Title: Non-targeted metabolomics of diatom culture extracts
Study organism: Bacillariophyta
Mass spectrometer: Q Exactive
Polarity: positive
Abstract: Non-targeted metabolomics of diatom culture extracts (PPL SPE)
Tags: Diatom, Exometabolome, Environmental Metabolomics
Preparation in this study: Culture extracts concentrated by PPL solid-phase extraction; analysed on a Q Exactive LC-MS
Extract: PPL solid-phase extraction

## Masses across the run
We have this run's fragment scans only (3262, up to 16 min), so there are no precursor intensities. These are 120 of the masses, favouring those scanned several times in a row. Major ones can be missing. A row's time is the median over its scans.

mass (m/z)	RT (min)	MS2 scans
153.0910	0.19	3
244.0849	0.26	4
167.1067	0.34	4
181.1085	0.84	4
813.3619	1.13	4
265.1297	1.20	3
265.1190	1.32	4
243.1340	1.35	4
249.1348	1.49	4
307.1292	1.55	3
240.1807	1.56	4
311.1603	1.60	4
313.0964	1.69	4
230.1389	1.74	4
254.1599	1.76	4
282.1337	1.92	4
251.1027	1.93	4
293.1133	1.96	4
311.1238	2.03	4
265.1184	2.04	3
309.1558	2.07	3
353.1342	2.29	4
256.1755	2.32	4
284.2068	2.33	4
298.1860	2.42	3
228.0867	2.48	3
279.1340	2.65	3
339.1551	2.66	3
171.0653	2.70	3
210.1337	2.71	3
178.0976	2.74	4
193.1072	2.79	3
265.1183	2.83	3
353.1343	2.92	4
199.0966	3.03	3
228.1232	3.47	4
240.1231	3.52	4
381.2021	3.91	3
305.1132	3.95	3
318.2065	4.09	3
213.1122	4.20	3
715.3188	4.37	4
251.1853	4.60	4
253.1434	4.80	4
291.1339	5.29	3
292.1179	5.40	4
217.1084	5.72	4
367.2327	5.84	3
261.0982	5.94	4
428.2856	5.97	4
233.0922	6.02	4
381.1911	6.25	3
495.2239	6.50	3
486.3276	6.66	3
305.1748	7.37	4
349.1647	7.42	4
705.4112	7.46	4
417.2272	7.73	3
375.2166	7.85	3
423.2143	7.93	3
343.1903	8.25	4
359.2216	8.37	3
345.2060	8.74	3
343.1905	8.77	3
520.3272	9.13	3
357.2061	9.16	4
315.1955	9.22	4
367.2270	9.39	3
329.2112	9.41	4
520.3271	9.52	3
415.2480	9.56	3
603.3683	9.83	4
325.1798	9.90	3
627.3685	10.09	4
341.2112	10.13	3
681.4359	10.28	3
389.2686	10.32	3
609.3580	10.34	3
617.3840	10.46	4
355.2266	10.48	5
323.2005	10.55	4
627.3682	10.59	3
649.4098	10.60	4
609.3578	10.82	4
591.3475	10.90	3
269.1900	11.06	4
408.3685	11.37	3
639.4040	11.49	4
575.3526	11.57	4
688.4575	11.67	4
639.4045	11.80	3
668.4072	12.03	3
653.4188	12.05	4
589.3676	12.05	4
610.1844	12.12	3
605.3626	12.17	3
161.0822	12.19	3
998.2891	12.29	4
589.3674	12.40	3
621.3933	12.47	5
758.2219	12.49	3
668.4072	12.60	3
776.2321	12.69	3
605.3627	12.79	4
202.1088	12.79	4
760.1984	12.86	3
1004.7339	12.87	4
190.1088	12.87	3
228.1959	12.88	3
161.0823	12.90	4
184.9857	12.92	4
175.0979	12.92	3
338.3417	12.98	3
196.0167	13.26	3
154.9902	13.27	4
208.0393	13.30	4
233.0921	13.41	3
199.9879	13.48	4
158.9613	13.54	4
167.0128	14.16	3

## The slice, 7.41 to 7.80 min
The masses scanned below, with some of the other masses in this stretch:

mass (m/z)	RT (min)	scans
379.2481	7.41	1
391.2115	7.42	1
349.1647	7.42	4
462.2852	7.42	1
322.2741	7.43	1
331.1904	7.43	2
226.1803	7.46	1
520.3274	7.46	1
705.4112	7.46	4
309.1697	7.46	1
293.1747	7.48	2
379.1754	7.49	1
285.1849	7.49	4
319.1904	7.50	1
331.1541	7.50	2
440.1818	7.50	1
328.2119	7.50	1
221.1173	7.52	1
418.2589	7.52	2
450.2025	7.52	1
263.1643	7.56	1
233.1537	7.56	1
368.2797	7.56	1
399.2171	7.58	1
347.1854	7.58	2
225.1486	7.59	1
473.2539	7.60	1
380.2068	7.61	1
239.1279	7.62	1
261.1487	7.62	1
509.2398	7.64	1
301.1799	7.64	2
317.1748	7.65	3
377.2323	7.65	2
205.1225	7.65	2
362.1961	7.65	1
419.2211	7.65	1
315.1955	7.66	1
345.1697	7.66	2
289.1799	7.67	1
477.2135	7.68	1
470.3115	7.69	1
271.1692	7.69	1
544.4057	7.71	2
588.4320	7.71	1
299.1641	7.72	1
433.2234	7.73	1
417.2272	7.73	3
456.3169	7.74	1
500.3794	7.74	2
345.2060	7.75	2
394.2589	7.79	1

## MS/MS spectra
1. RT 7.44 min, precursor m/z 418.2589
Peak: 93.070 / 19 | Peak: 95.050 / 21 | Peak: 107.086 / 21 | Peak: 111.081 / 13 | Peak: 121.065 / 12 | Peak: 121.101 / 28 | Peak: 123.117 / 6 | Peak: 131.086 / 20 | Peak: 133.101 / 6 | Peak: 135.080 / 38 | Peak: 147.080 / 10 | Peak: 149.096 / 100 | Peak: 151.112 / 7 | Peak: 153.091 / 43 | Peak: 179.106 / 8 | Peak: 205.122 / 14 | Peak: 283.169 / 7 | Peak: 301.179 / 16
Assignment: Ion formula C24H36NO5+; adduct and structure open. Estimated probability 1.00.
Fragment ions:
301.179 = C19H25O3+
283.169 = C19H23O2+
205.122 = C13H17O2+
179.106 = C11H15O2+
153.091 = C9H13O2+
151.112 = C10H15O+
147.080 = C10H11O+
131.086 = C10H11+
123.117 = C9H15+
121.065 = C8H9O+
111.081 = C7H11O+
107.086 = C8H11+
95.050 = C6H7O+
93.070 = C7H9+

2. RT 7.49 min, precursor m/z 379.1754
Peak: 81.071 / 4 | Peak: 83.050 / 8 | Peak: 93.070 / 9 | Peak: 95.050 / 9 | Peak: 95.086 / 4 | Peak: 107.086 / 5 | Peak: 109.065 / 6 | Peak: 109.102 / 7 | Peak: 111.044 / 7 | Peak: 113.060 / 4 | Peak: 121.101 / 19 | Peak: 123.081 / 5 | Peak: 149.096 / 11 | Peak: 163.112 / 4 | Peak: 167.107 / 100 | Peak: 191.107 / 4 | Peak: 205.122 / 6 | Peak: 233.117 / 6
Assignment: Likely formula C20H26O7 ([M+H]+, ion C20H27O7+). Estimated probability 0.91.
Fragment ions:
233.117 = C14H17O3+
205.122 = C13H17O2+
191.107 = C12H15O2+
167.107 = C10H15O2+
163.112 = C11H15O+
113.060 = C6H9O2+
111.044 = C6H7O2+
109.102 = C8H13+
109.065 = C7H9O+
107.086 = C8H11+
95.086 = C7H11+
95.050 = C6H7O+
93.070 = C7H9+
83.050 = C5H7O+
81.071 = C6H9+

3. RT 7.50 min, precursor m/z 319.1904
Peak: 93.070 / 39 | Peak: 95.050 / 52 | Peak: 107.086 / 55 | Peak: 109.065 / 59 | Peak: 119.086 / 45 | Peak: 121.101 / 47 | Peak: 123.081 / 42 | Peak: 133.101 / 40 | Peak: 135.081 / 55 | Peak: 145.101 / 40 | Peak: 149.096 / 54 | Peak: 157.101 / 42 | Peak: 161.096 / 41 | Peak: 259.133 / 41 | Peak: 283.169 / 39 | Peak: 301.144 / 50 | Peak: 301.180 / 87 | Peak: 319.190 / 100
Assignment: Ion formula C19H27O4+; adduct and structure open. Estimated probability 1.00.
Fragment ions:
319.190 = C19H27O4+ precursor
301.180 = C19H25O3+ (H2O lost)
283.169 = C19H23O2+ (2 H2O lost)
259.133 = C16H19O3+ (C3H8O lost)
161.096 = C11H13O+
157.101 = C12H13+
119.086 = C9H11+
109.065 = C7H9O+
107.086 = C8H11+
95.050 = C6H7O+
93.070 = C7H9+

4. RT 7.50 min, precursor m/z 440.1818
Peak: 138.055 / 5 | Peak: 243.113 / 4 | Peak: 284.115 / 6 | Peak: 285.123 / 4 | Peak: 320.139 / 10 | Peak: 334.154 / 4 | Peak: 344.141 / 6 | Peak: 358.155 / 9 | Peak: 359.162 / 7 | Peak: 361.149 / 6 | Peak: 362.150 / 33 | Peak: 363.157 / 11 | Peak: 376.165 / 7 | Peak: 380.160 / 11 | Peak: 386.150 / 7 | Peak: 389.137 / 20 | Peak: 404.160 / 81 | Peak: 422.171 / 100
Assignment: Likely formula C23H25N3O6 ([M+H]+, ion C23H26N3O6+). Estimated probability 0.95. Class: Tetrapyrroles and derivatives.
Fragment ions:
422.171 = C23H24N3O5+ (H2O lost)
404.160 = C23H22N3O4+ (2 H2O lost)
389.137 = C22H19N3O4+•
386.150 = C23H20N3O3+ (3 H2O lost)
380.160 = C21H22N3O4+ (C2H4O2 lost)
376.165 = C22H22N3O3+ (CH2O2 + H2O lost)
362.150 = C21H20N3O3+ (C2H6O3 lost)
358.155 = C22H20N3O2+
344.141 = C21H18N3O2+
320.139 = C19H18N3O2+
285.123 = C16H17N2O3+
243.113 = C14H15N2O2+
138.055 = C7H8NO2+

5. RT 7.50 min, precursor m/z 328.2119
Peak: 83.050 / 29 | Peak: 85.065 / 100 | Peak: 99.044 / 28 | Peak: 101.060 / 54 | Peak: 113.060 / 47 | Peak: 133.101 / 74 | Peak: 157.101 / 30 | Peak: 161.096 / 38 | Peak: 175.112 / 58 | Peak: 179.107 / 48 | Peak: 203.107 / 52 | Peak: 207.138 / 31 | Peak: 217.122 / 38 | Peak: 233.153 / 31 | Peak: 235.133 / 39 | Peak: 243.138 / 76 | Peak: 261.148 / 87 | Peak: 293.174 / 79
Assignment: Likely formula C17H26O5 ([M+NH4]+, ion C17H30NO5+). Estimated probability 0.98.
Fragment ions:
293.174 = C17H25O4+ (H2O + NH3 lost)
261.148 = C16H21O3+
243.138 = C16H19O2+
235.133 = C14H19O3+
233.153 = C15H21O2+
217.122 = C14H17O2+
207.138 = C13H19O2+
179.107 = C11H15O2+
175.112 = C12H15O+
161.096 = C11H13O+
157.101 = C12H13+
113.060 = C6H9O2+
101.060 = C5H9O2+
99.044 = C5H7O2+
85.065 = C5H9O+
83.050 = C5H7O+

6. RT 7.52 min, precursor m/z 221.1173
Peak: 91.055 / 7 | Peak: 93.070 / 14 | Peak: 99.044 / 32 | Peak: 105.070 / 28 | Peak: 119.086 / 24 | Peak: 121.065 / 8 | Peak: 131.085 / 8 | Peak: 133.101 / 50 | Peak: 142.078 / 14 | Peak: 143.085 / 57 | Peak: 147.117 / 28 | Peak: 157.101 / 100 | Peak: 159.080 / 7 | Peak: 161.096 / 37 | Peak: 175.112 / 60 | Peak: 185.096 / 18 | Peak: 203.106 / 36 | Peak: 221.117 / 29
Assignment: Likely formula C13H16O3 ([M+H]+, ion C13H17O3+). Estimated probability 0.77.
Fragment ions:
221.117 = C13H17O3+ precursor
203.106 = C13H15O2+ (H2O lost)
185.096 = C13H13O+ (2 H2O lost)
175.112 = C12H15O+ (CH2O2 lost)
161.096 = C11H13O+ (C2H4O2 lost)
159.080 = C11H11O+ (C2H6O2 lost)
157.101 = C12H13+ (CH2O2 + H2O lost)
147.117 = C11H15+ (C2H2O3 lost)
143.085 = C11H11+ (C2H6O3 lost)
142.078 = C11H10+•
131.085 = C10H11+ (C3H6O3 lost)
121.065 = C8H9O+
119.086 = C9H11+
105.070 = C8H9+
99.044 = C5H7O2+
93.070 = C7H9+
91.055 = C7H7+

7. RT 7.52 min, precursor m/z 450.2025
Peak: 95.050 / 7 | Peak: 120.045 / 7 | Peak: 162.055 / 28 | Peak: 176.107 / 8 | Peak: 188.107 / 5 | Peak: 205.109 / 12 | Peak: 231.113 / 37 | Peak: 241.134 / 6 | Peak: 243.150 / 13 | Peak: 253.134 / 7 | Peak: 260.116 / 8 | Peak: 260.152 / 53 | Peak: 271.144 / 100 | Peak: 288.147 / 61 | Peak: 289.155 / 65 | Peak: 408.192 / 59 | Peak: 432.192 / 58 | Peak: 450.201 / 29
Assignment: Ion formula C25H28N3O5+; adduct and structure open. Estimated probability 0.99.
Fragment ions:
450.201 = C25H28N3O5+ precursor
432.192 = C25H26N3O4+ (H2O lost)
408.192 = C23H26N3O4+ (C2H2O lost)
289.155 = C16H21N2O3+
288.147 = C16H20N2O3+•
271.144 = C16H19N2O2+
260.152 = C15H20N2O2+•
253.134 = C16H17N2O+
243.150 = C15H19N2O+
241.134 = C15H17N2O+
231.113 = C13H15N2O2+
205.109 = C12H15NO2+•
188.107 = C12H14NO+
176.107 = C11H14NO+
162.055 = C9H8NO2+
120.045 = C7H6NO+
95.050 = C6H7O+

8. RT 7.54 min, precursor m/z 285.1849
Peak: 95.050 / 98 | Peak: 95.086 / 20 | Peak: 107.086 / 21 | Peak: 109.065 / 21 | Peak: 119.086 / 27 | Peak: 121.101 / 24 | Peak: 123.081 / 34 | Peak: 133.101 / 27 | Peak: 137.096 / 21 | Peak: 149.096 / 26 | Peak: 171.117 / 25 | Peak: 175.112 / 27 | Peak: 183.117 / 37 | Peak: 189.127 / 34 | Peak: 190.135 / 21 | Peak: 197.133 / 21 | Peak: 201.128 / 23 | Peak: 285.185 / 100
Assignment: Ion formula C19H25O2+; adduct and structure open. Estimated probability 1.00.
Fragment ions:
285.185 = C19H25O2+ precursor
201.128 = C14H17O+ (C5H8O lost)
197.133 = C15H17+ (C4H8O2 lost)
190.135 = C13H18O+•
189.127 = C13H17O+ (C6H8O lost)
183.117 = C14H15+
175.112 = C12H15O+
171.117 = C13H15+
137.096 = C9H13O+
119.086 = C9H11+
109.065 = C7H9O+
107.086 = C8H11+
95.086 = C7H11+
95.050 = C6H7O+

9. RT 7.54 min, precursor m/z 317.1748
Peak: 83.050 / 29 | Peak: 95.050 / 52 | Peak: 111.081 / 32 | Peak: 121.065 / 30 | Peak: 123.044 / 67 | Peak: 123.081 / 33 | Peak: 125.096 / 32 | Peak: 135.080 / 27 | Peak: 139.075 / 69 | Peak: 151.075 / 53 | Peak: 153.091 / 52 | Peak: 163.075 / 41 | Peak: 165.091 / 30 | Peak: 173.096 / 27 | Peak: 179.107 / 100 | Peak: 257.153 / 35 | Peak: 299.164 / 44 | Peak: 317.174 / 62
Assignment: Likely formula C19H24O4 ([M+H]+, ion C19H25O4+). Estimated probability 0.85.
Fragment ions:
317.174 = C19H25O4+ precursor
299.164 = C19H23O3+ (H2O lost)
257.153 = C17H21O2+ (C2H4O2 lost)
179.107 = C11H15O2+
173.096 = C12H13O+
165.091 = C10H13O2+
163.075 = C10H11O2+
153.091 = C9H13O2+
151.075 = C9H11O2+
139.075 = C8H11O2+
125.096 = C8H13O+
123.044 = C7H7O2+
121.065 = C8H9O+
111.081 = C7H11O+
95.050 = C6H7O+
83.050 = C5H7O+

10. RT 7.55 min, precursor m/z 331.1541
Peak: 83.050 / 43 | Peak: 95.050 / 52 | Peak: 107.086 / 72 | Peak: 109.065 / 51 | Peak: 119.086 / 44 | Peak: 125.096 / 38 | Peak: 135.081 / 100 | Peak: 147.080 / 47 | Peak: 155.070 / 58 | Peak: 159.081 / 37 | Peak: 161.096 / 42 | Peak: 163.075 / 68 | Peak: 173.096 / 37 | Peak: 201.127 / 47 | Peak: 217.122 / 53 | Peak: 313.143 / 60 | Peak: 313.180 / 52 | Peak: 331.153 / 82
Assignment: Ion formula C19H23O5+; adduct and structure open. Estimated probability 1.00.
Fragment ions:
331.153 = C19H23O5+ precursor
313.143 = C19H21O4+ (H2O lost)
217.122 = C14H17O2+
201.127 = C14H17O+
173.096 = C12H13O+
163.075 = C10H11O2+
161.096 = C11H13O+
159.081 = C11H11O+
155.070 = C8H11O3+
147.080 = C10H11O+
125.096 = C8H13O+
119.086 = C9H11+
109.065 = C7H9O+
107.086 = C8H11+
95.050 = C6H7O+
83.050 = C5H7O+

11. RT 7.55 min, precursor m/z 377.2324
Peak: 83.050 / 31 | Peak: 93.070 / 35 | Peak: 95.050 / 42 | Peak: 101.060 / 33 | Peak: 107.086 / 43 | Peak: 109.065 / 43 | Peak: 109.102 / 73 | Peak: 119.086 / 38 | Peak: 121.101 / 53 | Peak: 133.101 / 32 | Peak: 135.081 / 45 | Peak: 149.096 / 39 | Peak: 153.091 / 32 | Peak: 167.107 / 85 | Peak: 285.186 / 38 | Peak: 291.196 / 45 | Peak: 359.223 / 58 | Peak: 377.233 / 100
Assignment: Ion formula C22H33O5+; adduct and structure open. Estimated probability 1.00.
Fragment ions:
377.233 = C22H33O5+ precursor
359.223 = C22H31O4+ (H2O lost)
291.196 = C18H27O3+ (C4H6O2 lost)
285.186 = C19H25O2+ (C3H8O3 lost)
167.107 = C10H15O2+
153.091 = C9H13O2+
119.086 = C9H11+
109.102 = C8H13+
109.065 = C7H9O+
107.086 = C8H11+
101.060 = C5H9O2+
95.050 = C6H7O+
93.070 = C7H9+
83.050 = C5H7O+

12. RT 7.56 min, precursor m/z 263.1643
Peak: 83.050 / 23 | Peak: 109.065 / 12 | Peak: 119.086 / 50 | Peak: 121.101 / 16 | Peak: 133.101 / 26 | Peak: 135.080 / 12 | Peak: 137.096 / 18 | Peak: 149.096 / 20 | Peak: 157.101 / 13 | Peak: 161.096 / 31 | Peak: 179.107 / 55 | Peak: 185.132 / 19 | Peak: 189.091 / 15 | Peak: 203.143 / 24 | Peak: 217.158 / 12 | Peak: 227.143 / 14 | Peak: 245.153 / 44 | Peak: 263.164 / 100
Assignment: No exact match. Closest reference: Walleminone, C=C1CC(O)C(O)C(C)C(=O)CC2C1CC2(C)C ([M+H-H2O]+ 235.1693), shifted by +27.9949 (+CO). That gives C16H23O3+. Treat the relationship as a lead only.
Fragment ions:
263.164 = C16H23O3+ precursor
245.153 = C16H21O2+ (H2O lost)
227.143 = C16H19O+ (2 H2O lost)
217.158 = C15H21O+ (CH2O2 lost)
203.143 = C14H19O+ (C2H4O2 lost)
189.091 = C12H13O2+ (C4H10O lost)
179.107 = C11H15O2+ (C5H8O lost)
161.096 = C11H13O+
157.101 = C12H13+
137.096 = C9H13O+
119.086 = C9H11+
109.065 = C7H9O+
83.050 = C5H7O+

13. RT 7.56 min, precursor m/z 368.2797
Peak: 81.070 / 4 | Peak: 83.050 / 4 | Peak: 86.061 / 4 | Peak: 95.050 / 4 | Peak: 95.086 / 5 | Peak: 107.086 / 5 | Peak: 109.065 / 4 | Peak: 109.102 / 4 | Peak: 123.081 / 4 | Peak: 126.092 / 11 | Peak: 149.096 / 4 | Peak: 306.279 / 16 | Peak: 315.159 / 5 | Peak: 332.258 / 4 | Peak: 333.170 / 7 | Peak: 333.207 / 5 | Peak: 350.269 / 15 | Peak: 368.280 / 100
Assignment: Ion formula C21H38NO4+; adduct and structure open. Estimated probability 0.99.
Fragment ions:
368.280 = C21H38NO4+ precursor
350.269 = C21H36NO3+ (H2O lost)
332.258 = C21H34NO2+ (2 H2O lost)
306.279 = C20H36NO+ (CH2O3 lost)
126.092 = C7H12NO+
109.102 = C8H13+
109.065 = C7H9O+
107.086 = C8H11+
95.086 = C7H11+
95.050 = C6H7O+
86.061 = C4H8NO+
83.050 = C5H7O+
81.070 = C6H9+

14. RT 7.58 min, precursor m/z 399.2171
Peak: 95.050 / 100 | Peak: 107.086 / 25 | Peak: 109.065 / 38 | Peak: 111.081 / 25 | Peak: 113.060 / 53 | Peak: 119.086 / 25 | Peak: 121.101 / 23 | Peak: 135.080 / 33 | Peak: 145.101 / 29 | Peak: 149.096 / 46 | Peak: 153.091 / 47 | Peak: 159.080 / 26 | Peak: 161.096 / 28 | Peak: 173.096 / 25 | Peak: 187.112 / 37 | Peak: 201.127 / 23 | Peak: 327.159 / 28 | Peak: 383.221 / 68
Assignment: Ion formula C24H31O5+; adduct and structure open. Another ion of the same compound would help confirm this. Estimated probability 0.98.
Fragment ions:
327.159 = C20H23O4+ (C4H8O lost)
201.127 = C14H17O+
187.112 = C13H15O+
173.096 = C12H13O+
161.096 = C11H13O+
159.080 = C11H11O+
153.091 = C9H13O2+
119.086 = C9H11+
113.060 = C6H9O2+
111.081 = C7H11O+
109.065 = C7H9O+
107.086 = C8H11+
95.050 = C6H7O+

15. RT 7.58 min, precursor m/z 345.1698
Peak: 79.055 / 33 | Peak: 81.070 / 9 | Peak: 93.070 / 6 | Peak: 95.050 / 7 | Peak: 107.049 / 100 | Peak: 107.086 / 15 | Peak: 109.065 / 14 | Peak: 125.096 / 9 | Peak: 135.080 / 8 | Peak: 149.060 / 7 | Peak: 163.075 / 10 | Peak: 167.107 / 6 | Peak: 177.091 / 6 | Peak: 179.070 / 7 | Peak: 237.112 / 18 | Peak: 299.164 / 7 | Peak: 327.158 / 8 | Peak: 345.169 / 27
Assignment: Ion formula C20H25O5+; adduct and structure open. Estimated probability 1.00.
Fragment ions:
345.169 = C20H25O5+ precursor
299.164 = C19H23O3+ (CH2O2 lost)
237.112 = C13H17O4+
179.070 = C10H11O3+
177.091 = C11H13O2+
167.107 = C10H15O2+
163.075 = C10H11O2+
149.060 = C9H9O2+
125.096 = C8H13O+
109.065 = C7H9O+
107.086 = C8H11+
107.049 = C7H7O+
95.050 = C6H7O+
93.070 = C7H9+
81.070 = C6H9+
79.055 = C6H7+

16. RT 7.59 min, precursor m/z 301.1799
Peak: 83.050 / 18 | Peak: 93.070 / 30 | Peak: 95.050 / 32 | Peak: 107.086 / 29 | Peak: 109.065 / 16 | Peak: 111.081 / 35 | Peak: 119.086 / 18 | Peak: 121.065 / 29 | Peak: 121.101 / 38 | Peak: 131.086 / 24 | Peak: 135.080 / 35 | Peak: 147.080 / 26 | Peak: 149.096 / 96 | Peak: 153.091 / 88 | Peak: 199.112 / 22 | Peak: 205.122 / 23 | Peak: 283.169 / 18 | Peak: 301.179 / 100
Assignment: Ion formula C19H25O3+; adduct and structure open. Estimated probability 1.00.
Fragment ions:
301.179 = C19H25O3+ precursor
283.169 = C19H23O2+ (H2O lost)
205.122 = C13H17O2+ (C6H8O lost)
199.112 = C14H15O+
153.091 = C9H13O2+
147.080 = C10H11O+
131.086 = C10H11+
121.065 = C8H9O+
119.086 = C9H11+
111.081 = C7H11O+
109.065 = C7H9O+
107.086 = C8H11+
95.050 = C6H7O+
93.070 = C7H9+
83.050 = C5H7O+

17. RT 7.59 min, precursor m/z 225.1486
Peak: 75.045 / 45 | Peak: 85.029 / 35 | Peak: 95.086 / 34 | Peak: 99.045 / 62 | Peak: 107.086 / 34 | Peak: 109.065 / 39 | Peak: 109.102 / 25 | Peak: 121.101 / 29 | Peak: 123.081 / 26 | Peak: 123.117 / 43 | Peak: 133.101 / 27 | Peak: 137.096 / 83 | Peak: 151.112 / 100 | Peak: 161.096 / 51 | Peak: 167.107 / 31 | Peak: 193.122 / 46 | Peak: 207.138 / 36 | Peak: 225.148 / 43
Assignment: Likely formula C13H20O3 ([M+H]+, ion C13H21O3+). Estimated probability 0.78.
Fragment ions:
225.148 = C13H21O3+ precursor
207.138 = C13H19O2+ (H2O lost)
193.122 = C12H17O2+ (CH4O lost)
167.107 = C10H15O2+ (C3H6O lost)
161.096 = C11H13O+
151.112 = C10H15O+ (C3H6O2 lost)
137.096 = C9H13O+ (C4H8O2 lost)
123.117 = C9H15+
109.102 = C8H13+
109.065 = C7H9O+
107.086 = C8H11+
99.045 = C5H7O2+
95.086 = C7H11+
85.029 = C4H5O2+
75.045 = C3H7O2+

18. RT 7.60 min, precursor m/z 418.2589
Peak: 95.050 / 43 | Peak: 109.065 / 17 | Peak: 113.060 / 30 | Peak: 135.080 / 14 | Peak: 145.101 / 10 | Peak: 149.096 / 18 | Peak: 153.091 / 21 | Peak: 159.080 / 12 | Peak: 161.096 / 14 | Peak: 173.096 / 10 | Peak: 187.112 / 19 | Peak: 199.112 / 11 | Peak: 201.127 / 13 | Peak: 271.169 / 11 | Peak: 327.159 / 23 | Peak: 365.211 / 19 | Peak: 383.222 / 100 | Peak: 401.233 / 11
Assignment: Likely formula C24H32O5 ([M+NH4]+, ion C24H36NO5+). Estimated probability 0.99.
Fragment ions:
401.233 = C24H33O5+ (NH3 lost)
383.222 = C24H31O4+ (H2O + NH3 lost)
365.211 = C24H29O3+ (2 H2O + NH3 lost)
271.169 = C18H23O2+
201.127 = C14H17O+
199.112 = C14H15O+
187.112 = C13H15O+
173.096 = C12H13O+
161.096 = C11H13O+
159.080 = C11H11O+
153.091 = C9H13O2+
113.060 = C6H9O2+
109.065 = C7H9O+
95.050 = C6H7O+

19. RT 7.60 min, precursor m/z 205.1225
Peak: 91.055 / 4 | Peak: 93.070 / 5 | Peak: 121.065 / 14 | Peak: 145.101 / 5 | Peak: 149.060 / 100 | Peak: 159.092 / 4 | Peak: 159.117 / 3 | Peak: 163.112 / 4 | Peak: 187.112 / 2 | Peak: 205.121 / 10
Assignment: Ion formula C13H17O2+; adduct and structure open. Estimated probability 1.00.
Fragment ions:
205.121 = C13H17O2+ precursor
163.112 = C11H15O+ (C2H2O lost)
149.060 = C9H9O2+ (C4H8 lost)
121.065 = C8H9O+ (C5H8O lost)
93.070 = C7H9+
91.055 = C7H7+

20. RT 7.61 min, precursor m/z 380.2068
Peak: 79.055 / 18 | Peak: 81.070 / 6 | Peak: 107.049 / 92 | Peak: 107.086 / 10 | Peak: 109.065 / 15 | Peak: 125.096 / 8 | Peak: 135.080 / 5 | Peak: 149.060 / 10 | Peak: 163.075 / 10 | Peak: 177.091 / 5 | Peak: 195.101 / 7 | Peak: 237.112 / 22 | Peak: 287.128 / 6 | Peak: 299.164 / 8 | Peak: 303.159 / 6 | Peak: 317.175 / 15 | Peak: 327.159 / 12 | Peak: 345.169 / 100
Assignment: Likely formula C20H26O6 ([M+NH4]+, ion C20H30NO6+). Estimated probability 0.99.
Fragment ions:
345.169 = C20H25O5+ (H2O + NH3 lost)
327.159 = C20H23O4+ (2 H2O + NH3 lost)
317.175 = C19H25O4+ (CH5NO2 lost)
303.159 = C18H23O4+ (C2H7NO2 lost)
299.164 = C19H23O3+
287.128 = C17H19O4+
237.112 = C13H17O4+
195.101 = C11H15O3+
177.091 = C11H13O2+
163.075 = C10H11O2+
149.060 = C9H9O2+
125.096 = C8H13O+
109.065 = C7H9O+
107.086 = C8H11+
107.049 = C7H7O+
81.070 = C6H9+
79.055 = C6H7+

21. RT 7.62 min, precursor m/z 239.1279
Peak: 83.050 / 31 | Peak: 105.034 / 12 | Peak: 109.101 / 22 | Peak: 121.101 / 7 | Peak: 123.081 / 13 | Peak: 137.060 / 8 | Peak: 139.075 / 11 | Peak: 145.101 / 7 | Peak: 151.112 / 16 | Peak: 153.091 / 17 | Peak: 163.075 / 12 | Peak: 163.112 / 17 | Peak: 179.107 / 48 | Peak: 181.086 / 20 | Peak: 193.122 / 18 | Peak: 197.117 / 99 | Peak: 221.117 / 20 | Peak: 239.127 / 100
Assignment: Likely formula C13H18O4 ([M+H]+, ion C13H19O4+). Estimated probability 0.97.
Fragment ions:
239.127 = C13H19O4+ precursor
221.117 = C13H17O3+ (H2O lost)
197.117 = C11H17O3+ (C2H2O lost)
193.122 = C12H17O2+ (CH2O2 lost)
181.086 = C10H13O3+ (C3H6O lost)
179.107 = C11H15O2+ (C2H4O2 lost)
163.112 = C11H15O+ (C2H4O3 lost)
163.075 = C10H11O2+ (C3H8O2 lost)
153.091 = C9H13O2+ (C4H6O2 lost)
151.112 = C10H15O+ (C3H4O3 lost)
139.075 = C8H11O2+
137.060 = C8H9O2+
109.101 = C8H13+
105.034 = C7H5O+
83.050 = C5H7O+

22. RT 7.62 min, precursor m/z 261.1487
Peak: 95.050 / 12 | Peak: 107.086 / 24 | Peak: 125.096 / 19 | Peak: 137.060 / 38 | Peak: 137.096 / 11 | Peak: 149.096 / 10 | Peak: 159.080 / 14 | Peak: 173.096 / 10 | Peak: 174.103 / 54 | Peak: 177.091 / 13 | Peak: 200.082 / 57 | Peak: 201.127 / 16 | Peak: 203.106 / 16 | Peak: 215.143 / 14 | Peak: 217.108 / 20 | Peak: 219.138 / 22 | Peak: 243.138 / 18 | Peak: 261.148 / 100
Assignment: Likely formula C16H20O3 ([M+H]+, ion C16H21O3+). Estimated probability 0.73.
Fragment ions:
261.148 = C16H21O3+ precursor
243.138 = C16H19O2+ (H2O lost)
219.138 = C14H19O2+ (C2H2O lost)
215.143 = C15H19O+ (CH2O2 lost)
203.106 = C13H15O2+ (C3H6O lost)
201.127 = C14H17O+ (C2H4O2 lost)
177.091 = C11H13O2+ (C5H8O lost)
173.096 = C12H13O+ (C4H8O2 lost)
159.080 = C11H11O+
137.096 = C9H13O+
137.060 = C8H9O2+
125.096 = C8H13O+
107.086 = C8H11+
95.050 = C6H7O+

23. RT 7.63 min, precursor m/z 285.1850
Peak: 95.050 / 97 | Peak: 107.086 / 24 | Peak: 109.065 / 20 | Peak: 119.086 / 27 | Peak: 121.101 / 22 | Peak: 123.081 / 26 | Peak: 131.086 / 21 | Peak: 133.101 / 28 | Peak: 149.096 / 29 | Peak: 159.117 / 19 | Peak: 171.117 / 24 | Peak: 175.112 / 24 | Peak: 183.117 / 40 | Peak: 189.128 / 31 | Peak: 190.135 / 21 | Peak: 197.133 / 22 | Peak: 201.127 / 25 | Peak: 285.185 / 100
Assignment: Ion formula C19H25O2+; adduct and structure open. Estimated probability 1.00.
Fragment ions:
285.185 = C19H25O2+ precursor
201.127 = C14H17O+ (C5H8O lost)
197.133 = C15H17+ (C4H8O2 lost)
190.135 = C13H18O+•
189.128 = C13H17O+ (C6H8O lost)
183.117 = C14H15+
175.112 = C12H15O+
171.117 = C13H15+
159.117 = C12H15+
131.086 = C10H11+
119.086 = C9H11+
109.065 = C7H9O+
107.086 = C8H11+
95.050 = C6H7O+

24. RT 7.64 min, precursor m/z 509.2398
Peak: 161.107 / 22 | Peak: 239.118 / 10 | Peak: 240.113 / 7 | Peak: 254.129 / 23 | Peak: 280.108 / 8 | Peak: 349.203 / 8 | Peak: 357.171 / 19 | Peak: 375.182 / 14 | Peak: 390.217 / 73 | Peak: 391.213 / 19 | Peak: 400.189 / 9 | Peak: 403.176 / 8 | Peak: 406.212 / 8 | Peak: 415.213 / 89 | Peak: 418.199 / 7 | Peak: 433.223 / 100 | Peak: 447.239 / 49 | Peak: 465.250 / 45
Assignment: Likely formula C27H32N4O6 ([M+H]+, ion C27H33N4O6+). Estimated probability 0.78.
Fragment ions:
465.250 = C26H33N4O4+ (CO2 lost)
447.239 = C26H31N4O3+ (CH2O3 lost)
433.223 = C25H29N4O3+ (C2H4O3 lost)
406.212 = C24H28N3O3+
403.176 = C23H23N4O3+
390.217 = C24H28N3O2+
349.203 = C21H25N4O+
280.108 = C16H14N3O2+
254.129 = C15H16N3O+
240.113 = C14H14N3O+
239.118 = C15H15N2O+
161.107 = C10H13N2+

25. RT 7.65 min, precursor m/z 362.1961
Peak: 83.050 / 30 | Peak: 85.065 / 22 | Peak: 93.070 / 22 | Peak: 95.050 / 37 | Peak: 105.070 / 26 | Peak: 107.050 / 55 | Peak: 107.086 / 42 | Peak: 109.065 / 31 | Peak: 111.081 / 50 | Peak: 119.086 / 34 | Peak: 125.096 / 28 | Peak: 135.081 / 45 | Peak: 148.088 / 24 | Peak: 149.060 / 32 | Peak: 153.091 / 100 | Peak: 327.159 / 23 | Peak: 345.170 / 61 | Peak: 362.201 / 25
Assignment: Likely formula C20H24O5 ([M+NH4]+, ion C20H28NO5+). Estimated probability 0.96.
Fragment ions:
345.170 = C20H25O5+ (NH3 lost)
327.159 = C20H23O4+ (H2O + NH3 lost)
153.091 = C9H13O2+
149.060 = C9H9O2+
148.088 = C10H12O+•
125.096 = C8H13O+
119.086 = C9H11+
111.081 = C7H11O+
109.065 = C7H9O+
107.086 = C8H11+
107.050 = C7H7O+
105.070 = C8H9+
95.050 = C6H7O+
93.070 = C7H9+
85.065 = C5H9O+
83.050 = C5H7O+

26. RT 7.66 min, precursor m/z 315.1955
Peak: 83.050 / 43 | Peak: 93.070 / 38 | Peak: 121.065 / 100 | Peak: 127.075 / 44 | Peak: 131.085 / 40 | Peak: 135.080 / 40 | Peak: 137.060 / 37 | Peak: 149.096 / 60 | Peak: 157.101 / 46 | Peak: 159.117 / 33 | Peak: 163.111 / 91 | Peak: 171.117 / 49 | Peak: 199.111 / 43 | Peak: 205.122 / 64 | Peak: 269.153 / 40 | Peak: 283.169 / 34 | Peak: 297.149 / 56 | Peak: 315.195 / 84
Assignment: Ion formula C20H27O3+; adduct and structure open. Estimated probability 0.99.
Fragment ions:
315.195 = C20H27O3+ precursor
283.169 = C19H23O2+ (CH4O lost)
269.153 = C18H21O2+ (C2H6O lost)
205.122 = C13H17O2+
199.111 = C14H15O+
171.117 = C13H15+
163.111 = C11H15O+
159.117 = C12H15+
157.101 = C12H13+
137.060 = C8H9O2+
131.085 = C10H11+
127.075 = C7H11O2+
121.065 = C8H9O+
93.070 = C7H9+
83.050 = C5H7O+

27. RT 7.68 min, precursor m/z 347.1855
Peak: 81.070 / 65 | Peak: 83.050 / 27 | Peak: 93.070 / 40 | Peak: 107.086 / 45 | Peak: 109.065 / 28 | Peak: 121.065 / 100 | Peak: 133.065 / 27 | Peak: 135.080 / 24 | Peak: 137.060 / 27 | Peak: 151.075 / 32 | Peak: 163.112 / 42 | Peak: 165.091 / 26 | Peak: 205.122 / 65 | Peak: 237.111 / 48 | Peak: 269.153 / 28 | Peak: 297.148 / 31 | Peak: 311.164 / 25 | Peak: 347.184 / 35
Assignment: Ion formula C20H27O5+; adduct and structure open. Estimated probability 1.00.
Fragment ions:
347.184 = C20H27O5+ precursor
311.164 = C20H23O3+ (2 H2O lost)
297.148 = C19H21O3+
269.153 = C18H21O2+ (C2H6O3 lost)
237.111 = C13H17O4+
205.122 = C13H17O2+
165.091 = C10H13O2+
163.112 = C11H15O+
151.075 = C9H11O2+
137.060 = C8H9O2+
133.065 = C9H9O+
121.065 = C8H9O+
109.065 = C7H9O+
107.086 = C8H11+
93.070 = C7H9+
83.050 = C5H7O+
81.070 = C6H9+

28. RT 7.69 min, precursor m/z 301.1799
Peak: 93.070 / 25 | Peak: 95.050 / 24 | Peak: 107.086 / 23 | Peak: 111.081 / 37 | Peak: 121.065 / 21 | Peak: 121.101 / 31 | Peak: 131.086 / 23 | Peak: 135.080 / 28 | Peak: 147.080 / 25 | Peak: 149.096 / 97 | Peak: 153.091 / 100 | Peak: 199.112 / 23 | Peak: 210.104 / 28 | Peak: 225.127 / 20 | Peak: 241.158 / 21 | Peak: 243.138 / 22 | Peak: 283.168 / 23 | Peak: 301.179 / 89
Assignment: Ion formula C19H25O3+; adduct and structure open. Estimated probability 1.00.
Fragment ions:
301.179 = C19H25O3+ precursor
243.138 = C16H19O2+ (C3H6O lost)
241.158 = C17H21O+ (C2H4O2 lost)
225.127 = C16H17O+ (C3H8O2 lost)
210.104 = C15H14O+•
199.112 = C14H15O+
153.091 = C9H13O2+
147.080 = C10H11O+
131.086 = C10H11+
121.065 = C8H9O+
111.081 = C7H11O+
107.086 = C8H11+
95.050 = C6H7O+
93.070 = C7H9+

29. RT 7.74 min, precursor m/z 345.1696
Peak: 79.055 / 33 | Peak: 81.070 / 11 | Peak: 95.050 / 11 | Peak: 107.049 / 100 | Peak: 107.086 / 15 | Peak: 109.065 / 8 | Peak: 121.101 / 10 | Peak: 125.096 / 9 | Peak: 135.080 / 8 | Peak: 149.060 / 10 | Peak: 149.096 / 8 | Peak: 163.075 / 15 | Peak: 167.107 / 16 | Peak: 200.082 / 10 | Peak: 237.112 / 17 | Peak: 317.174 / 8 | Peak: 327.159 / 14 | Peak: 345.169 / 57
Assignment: Comes out with scan 20, and the two masses fit one molecule, C20H26O6, as [M+NH4]+ there and [M+H-H2O]+ here. So this ion is probably C20H25O5+.
Fragment ions:
345.169 = C20H25O5+ precursor
327.159 = C20H23O4+ (H2O lost)
317.174 = C19H25O4+ (CO lost)
237.112 = C13H17O4+
167.107 = C10H15O2+
163.075 = C10H11O2+
149.060 = C9H9O2+
125.096 = C8H13O+
109.065 = C7H9O+
107.086 = C8H11+
107.049 = C7H7O+
95.050 = C6H7O+
81.070 = C6H9+
79.055 = C6H7+

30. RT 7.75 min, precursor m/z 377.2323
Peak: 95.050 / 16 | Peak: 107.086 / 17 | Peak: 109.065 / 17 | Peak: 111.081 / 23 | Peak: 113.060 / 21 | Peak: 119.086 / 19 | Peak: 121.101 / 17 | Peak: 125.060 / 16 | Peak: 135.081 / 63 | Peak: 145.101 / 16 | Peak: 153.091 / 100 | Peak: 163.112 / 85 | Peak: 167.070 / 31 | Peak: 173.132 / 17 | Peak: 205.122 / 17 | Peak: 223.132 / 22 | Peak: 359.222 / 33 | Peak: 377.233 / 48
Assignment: Ion formula C22H33O5+; adduct and structure open. Estimated probability 1.00.
Fragment ions:
377.233 = C22H33O5+ precursor
359.222 = C22H31O4+ (H2O lost)
223.132 = C13H19O3+
205.122 = C13H17O2+
173.132 = C13H17+
167.070 = C9H11O3+
163.112 = C11H15O+
153.091 = C9H13O2+
125.060 = C7H9O2+
119.086 = C9H11+
113.060 = C6H9O2+
111.081 = C7H11O+
109.065 = C7H9O+
107.086 = C8H11+
95.050 = C6H7O+

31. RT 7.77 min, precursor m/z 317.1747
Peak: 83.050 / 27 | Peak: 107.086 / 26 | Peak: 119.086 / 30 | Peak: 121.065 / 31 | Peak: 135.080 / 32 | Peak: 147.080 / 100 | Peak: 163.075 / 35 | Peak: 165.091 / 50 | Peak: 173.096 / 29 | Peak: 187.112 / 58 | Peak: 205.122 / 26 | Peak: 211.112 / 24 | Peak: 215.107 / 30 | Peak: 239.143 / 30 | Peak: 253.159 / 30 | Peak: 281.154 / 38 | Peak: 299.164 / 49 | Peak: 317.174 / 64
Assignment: Ion formula C19H25O4+; adduct and structure open. Estimated probability 1.00.
Fragment ions:
317.174 = C19H25O4+ precursor
299.164 = C19H23O3+ (H2O lost)
281.154 = C19H21O2+ (2 H2O lost)
253.159 = C18H21O+ (CH2O2 + H2O lost)
239.143 = C17H19O+ (C2H6O3 lost)
215.107 = C14H15O2+
211.112 = C15H15O+
205.122 = C13H17O2+
187.112 = C13H15O+
173.096 = C12H13O+
165.091 = C10H13O2+
163.075 = C10H11O2+
147.080 = C10H11O+
121.065 = C8H9O+
119.086 = C9H11+
107.086 = C8H11+
83.050 = C5H7O+

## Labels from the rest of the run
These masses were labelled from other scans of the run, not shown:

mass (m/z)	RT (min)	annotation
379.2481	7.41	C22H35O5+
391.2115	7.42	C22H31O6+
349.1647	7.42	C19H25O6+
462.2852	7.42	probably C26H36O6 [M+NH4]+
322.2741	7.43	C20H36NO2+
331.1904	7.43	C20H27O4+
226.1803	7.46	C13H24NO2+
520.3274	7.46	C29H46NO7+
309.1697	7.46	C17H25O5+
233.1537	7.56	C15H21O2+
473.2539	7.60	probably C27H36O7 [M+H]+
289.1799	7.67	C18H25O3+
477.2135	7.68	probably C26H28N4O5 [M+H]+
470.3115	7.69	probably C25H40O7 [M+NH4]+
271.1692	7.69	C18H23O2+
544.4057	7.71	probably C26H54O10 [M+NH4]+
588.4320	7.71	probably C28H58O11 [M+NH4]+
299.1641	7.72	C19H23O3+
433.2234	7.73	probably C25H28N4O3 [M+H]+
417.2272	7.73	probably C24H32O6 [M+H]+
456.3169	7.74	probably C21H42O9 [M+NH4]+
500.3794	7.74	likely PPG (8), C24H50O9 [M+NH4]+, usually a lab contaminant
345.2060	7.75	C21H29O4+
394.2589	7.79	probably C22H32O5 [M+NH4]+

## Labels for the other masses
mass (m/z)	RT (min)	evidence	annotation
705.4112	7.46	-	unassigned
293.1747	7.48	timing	probably [M+H-H2O]+ of the molecule that gives 328.2119 (C17H26O5)
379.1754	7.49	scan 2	probably C20H26O7 [M+H]+
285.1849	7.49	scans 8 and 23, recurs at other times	C19H25O2+ (perhaps background, or a peak's tail)
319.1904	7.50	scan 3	C19H27O4+
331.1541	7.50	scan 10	C19H23O5+
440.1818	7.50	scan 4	probably C23H25N3O6 [M+H]+
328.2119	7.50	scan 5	probably C17H26O5 [M+NH4]+
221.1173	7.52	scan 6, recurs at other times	probably C13H16O3 [M+H]+ (perhaps background, or a peak's tail)
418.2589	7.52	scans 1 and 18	probably C24H32O5 [M+NH4]+
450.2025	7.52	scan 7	C25H28N3O5+
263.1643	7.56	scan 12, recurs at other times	C16H23O3+ (perhaps background, or a peak's tail)
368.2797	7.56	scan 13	C21H38NO4+
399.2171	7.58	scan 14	probably C24H31O5+
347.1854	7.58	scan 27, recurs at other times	C20H27O5+ (perhaps background, or a peak's tail)
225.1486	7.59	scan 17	probably C13H20O3 [M+H]+
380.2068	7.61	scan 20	probably C20H26O6 [M+NH4]+
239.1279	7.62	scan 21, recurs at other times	probably C13H18O4 [M+H]+ (perhaps background, or a peak's tail)
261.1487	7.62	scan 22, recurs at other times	probably C16H20O3 [M+H]+ (perhaps background, or a peak's tail)
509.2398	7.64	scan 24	probably C27H32N4O6 [M+H]+
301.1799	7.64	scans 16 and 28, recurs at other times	C19H25O3+ (perhaps background, or a peak's tail)
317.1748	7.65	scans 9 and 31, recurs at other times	probably C19H24O4 [M+H]+ (perhaps background, or a peak's tail)
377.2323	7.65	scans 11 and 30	C22H33O5+
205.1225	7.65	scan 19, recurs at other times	C13H17O2+ (perhaps background, or a peak's tail)
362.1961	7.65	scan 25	probably C20H24O5 [M+NH4]+
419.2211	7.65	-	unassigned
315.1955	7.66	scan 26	C20H27O3+
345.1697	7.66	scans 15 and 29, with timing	probably [M+H-H2O]+ of the molecule that gives 380.2068 (C20H26O6)

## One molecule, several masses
- At 7.50 min, 2 masses probably come from one molecule, C17H26O5: 328.2119 [M+NH4]+ and 293.1747 [M+H-H2O]+.
- At 7.61 min, 2 masses probably come from one molecule, C20H26O6: 380.2068 [M+NH4]+ and 345.1697 [M+H-H2O]+.